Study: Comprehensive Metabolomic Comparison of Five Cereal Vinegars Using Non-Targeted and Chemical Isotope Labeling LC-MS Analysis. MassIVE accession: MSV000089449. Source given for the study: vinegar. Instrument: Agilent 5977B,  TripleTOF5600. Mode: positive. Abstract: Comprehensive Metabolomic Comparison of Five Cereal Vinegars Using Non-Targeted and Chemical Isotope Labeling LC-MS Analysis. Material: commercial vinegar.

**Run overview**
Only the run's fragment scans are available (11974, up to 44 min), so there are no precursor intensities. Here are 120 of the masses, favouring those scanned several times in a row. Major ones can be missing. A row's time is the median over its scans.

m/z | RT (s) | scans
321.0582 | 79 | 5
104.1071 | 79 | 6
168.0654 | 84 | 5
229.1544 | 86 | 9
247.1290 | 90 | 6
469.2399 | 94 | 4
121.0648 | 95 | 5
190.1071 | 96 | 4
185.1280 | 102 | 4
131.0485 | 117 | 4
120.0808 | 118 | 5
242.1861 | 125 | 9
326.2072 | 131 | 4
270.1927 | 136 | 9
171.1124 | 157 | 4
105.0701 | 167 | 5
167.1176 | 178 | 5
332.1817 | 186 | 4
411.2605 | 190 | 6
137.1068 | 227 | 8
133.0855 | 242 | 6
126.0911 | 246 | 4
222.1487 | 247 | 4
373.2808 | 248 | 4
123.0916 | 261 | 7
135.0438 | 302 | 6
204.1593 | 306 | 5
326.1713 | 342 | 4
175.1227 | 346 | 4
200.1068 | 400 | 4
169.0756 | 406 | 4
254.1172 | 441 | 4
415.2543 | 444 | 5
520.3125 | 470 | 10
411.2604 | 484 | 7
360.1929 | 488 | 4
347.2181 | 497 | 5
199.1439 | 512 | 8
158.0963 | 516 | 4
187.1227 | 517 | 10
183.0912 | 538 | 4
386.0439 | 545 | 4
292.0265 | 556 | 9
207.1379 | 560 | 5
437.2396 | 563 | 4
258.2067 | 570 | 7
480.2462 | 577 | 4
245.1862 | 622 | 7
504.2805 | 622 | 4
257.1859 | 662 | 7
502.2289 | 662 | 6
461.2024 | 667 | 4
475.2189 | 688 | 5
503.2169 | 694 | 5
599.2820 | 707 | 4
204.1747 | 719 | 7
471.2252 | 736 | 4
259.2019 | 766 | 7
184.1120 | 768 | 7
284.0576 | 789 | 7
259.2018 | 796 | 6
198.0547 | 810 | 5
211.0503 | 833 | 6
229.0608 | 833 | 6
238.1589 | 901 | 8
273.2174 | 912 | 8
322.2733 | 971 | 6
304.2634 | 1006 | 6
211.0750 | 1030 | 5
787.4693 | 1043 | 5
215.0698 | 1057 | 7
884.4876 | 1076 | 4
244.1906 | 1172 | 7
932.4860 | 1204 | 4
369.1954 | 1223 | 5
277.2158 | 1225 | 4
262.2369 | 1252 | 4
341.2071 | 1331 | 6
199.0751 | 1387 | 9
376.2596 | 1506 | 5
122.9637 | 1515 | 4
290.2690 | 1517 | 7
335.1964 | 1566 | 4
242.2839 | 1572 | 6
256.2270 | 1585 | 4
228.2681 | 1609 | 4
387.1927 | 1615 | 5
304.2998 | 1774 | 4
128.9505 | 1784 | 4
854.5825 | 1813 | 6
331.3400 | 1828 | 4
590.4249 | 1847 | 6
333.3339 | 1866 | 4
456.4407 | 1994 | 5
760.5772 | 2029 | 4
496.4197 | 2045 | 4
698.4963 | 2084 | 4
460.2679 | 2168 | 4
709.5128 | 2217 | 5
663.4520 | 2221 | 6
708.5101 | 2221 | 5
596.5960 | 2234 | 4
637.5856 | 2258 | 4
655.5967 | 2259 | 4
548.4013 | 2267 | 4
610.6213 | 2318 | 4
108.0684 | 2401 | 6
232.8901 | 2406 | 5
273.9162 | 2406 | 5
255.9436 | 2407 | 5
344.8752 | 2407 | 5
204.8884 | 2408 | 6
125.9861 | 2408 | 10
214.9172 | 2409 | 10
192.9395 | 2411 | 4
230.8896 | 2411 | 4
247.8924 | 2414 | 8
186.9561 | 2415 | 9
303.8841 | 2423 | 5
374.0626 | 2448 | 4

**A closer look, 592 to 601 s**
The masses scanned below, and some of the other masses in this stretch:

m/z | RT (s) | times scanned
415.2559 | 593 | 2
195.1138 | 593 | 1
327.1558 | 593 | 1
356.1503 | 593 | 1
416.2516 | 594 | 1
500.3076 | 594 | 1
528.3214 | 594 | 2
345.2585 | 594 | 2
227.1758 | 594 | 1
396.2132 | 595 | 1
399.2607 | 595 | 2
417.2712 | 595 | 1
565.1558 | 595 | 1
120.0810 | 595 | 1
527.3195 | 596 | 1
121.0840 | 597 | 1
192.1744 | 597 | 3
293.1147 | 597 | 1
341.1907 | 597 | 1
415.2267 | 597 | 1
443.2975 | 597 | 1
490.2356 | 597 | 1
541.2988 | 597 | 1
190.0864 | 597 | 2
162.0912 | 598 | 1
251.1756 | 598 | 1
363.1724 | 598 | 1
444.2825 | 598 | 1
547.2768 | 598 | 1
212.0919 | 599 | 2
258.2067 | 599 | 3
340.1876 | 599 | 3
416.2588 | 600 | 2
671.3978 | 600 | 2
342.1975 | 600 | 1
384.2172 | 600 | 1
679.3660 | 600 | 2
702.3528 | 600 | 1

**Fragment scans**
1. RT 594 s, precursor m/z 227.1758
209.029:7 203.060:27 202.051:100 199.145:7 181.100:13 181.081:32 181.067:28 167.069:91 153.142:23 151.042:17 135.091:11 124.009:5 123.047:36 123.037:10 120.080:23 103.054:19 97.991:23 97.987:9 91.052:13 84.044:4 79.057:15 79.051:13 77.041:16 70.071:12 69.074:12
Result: Unknown.

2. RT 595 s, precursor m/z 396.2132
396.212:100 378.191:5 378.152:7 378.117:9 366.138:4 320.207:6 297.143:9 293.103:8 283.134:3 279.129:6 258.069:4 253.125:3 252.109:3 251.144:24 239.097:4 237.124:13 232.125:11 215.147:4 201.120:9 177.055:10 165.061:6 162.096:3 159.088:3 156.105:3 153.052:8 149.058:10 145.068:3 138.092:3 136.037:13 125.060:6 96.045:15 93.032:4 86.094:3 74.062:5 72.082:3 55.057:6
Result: Low-mass fragments fit 138.092 C8H12NO+, 72.082 C4H10N+.

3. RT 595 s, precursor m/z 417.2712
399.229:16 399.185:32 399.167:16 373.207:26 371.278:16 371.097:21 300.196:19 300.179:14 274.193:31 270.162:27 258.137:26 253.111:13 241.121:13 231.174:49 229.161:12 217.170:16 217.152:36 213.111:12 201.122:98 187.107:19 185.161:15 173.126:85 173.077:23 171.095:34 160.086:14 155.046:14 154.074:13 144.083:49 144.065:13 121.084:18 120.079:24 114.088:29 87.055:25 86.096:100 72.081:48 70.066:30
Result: Best ion formula, uncertain: C19H37N4O6+.

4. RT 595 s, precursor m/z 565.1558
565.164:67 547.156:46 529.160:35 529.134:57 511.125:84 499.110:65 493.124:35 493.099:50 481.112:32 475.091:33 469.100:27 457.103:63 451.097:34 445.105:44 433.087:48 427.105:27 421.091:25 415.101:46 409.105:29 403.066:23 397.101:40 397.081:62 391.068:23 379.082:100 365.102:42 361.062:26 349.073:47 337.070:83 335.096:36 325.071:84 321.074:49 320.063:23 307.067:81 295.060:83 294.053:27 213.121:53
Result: Precursor loses 2 H2O to 529.134, 3 H2O to 511.125.

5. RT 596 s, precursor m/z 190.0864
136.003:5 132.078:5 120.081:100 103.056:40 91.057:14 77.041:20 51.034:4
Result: Ion C11H12NO2+, likely [M+H]+ of C11H11NO2; structure open.
Fragment ions: 120.081 C8H10N+

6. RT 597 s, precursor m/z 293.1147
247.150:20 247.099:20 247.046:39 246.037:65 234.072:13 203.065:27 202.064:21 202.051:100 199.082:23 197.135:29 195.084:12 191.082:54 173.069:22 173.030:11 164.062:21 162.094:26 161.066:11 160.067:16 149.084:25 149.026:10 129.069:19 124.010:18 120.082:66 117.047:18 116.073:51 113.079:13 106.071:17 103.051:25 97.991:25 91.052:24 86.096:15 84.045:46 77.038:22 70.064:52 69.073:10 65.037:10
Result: Precursor loses C3H9NO2 to 202.051. Low-mass fragments fit 86.096 C5H12N+, 84.045 C4H6NO+, 70.064 C4H8N+.

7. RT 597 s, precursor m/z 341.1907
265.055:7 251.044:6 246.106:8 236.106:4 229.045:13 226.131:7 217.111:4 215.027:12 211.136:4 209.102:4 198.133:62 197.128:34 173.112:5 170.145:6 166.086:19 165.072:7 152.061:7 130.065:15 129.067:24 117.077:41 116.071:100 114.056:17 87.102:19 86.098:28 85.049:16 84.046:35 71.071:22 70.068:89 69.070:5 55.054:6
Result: Best ion formula, uncertain: C16H26N3O5+. The selected precursor is its M+1 isotope peak.

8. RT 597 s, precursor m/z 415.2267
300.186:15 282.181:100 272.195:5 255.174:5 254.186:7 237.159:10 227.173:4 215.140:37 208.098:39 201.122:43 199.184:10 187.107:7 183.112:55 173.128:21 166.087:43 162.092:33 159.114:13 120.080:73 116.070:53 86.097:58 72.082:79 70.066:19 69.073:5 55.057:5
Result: Low-mass fragments fit 120.080 C8H10N+, 116.070 C5H10NO2+, 86.097 C5H12N+, 70.066 C4H8N+.

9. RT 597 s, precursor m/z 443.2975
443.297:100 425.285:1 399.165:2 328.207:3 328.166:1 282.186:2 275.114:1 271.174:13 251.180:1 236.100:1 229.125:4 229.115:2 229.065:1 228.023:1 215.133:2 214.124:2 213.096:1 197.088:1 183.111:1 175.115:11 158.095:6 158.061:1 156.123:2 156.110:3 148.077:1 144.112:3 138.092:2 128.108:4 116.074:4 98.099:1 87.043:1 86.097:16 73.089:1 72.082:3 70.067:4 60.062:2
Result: Ion C20H39N6O5+, likely [M+H]+ of C20H38N6O5; structure open.
Chance of each structure for C20H38N6O5 [M+H]+: 0.38 Leupeptin acid, CC(=O)NC(CC(C)C)C(=O)NC(CC(C)C)C(=O)NC(CCCN=C(N)N)C(=O)O; 0.62 none of these
Fragment ions: 443.297 C20H39N6O5+ precursor; 425.285 C20H37N6O4+; 271.174 C7H23N6O5+; 236.100 C6H14N5O5+; 214.124 C14H16NO+; 197.088 C4H13N4O5+; 158.061 C10H8NO+; 148.077 C9H10NO+; 138.092 C8H12NO+; 128.108 C7H14NO+; 86.097 C5H12N+; 72.082 C4H10N+

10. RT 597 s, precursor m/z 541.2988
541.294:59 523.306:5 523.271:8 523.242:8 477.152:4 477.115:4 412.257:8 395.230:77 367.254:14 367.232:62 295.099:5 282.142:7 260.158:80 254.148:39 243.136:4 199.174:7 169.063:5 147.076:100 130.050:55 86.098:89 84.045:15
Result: Low-mass fragments fit 147.076 C5H11N2O3+, 130.050 C5H8NO3+, 84.045 C4H6NO+.

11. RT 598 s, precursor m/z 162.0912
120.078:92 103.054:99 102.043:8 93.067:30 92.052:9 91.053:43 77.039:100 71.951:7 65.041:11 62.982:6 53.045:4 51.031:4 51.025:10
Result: Best ion formula, uncertain: C10H12NO+. This spectrum alone may not be enough to confirm it.
Fragment ions: 103.054 C8H7+; 77.039 C6H5+

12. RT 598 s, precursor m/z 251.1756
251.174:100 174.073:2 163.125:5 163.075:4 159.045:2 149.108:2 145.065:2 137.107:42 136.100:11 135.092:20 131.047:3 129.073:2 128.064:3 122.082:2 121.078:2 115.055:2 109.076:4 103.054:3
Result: Best ion formula, uncertain: C14H23N2O2+.
Fragment ions: 251.174 C14H23N2O2+ precursor; 163.075 C10H11O2+; 149.108 C9H13N2+; 137.107 C8H13N2+; 136.100 C8H12N2+•; 135.092 C8H11N2+; 115.055 C9H7+; 109.076 C6H9N2+; 103.054 C8H7+

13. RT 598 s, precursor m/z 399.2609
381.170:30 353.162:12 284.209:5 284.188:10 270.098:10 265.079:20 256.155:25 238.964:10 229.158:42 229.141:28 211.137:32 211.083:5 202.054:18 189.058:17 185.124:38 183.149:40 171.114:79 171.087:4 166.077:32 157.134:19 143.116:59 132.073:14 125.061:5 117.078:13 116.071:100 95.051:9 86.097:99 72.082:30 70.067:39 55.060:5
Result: Best ion formula, uncertain: C19H35N4O5+.
Fragment ions: 284.188 C18H24N2O+•; 256.155 C13H22NO4+; 229.158 C16H21O+; 211.137 C15H17N+•; 211.083 C8H11N4O3+; 183.149 C10H19N2O+; 171.114 C8H15N2O2+; 171.087 C6H11N4O2+; 166.077 C13H10+•; 157.134 C8H17N2O+; 116.071 C5H10NO2+; 86.097 C5H12N+; 72.082 C4H10N+

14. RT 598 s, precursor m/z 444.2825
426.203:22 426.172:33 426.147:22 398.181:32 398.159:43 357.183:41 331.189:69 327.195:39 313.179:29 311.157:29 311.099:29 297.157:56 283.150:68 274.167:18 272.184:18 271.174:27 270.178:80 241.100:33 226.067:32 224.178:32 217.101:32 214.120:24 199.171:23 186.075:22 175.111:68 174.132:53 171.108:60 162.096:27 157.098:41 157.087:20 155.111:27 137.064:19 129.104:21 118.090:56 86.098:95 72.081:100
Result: Low-mass fragments fit 157.087 C8H13O3+, 72.081 C4H10N+.

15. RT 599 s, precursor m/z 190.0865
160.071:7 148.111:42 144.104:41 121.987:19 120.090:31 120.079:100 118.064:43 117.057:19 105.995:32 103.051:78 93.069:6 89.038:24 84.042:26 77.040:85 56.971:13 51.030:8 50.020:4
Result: Best ion formula, uncertain: C11H12NO2+. Much of the strong signal is not assigned to this ion.

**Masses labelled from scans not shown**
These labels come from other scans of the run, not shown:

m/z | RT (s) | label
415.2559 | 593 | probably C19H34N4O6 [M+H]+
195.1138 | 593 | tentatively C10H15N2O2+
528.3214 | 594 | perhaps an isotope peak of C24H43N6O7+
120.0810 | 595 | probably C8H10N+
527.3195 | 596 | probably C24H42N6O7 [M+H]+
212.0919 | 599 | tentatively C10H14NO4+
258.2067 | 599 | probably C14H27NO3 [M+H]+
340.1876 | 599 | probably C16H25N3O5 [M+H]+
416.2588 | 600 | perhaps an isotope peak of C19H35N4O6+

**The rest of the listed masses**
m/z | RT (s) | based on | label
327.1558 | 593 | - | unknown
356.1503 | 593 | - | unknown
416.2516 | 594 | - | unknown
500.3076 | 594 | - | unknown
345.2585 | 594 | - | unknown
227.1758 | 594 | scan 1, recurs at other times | unknown (perhaps background, or a peak's tail)
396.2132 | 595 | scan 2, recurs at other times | unknown (perhaps background, or a peak's tail)
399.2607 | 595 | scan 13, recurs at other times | tentatively C19H35N4O5+ (perhaps background, or a peak's tail)
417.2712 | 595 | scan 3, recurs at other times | tentatively C19H37N4O6+ (perhaps background, or a peak's tail)
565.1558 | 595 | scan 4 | unknown
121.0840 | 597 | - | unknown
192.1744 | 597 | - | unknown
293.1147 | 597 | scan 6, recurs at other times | unknown (perhaps background, or a peak's tail)
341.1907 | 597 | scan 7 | perhaps an isotope peak of C16H26N3O5+
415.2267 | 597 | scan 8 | unknown
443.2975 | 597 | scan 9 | probably C20H38N6O5 [M+H]+
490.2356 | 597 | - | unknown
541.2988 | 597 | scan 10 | unknown
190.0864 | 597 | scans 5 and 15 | probably C11H11NO2 [M+H]+
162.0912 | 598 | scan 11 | tentatively C10H12NO+
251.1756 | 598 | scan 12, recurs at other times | tentatively C14H23N2O2+ (perhaps background, or a peak's tail)
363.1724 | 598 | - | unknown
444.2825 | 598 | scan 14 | unknown
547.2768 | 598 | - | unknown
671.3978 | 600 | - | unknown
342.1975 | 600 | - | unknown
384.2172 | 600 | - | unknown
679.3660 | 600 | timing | probably [2M+H]+ of the molecule that gives 340.1876 (C16H25N3O5)
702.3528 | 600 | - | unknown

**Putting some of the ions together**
- At 599 s, 2 masses probably come from one molecule, C16H25N3O5: 340.1876 [M+H]+ and 679.3660 [2M+H]+.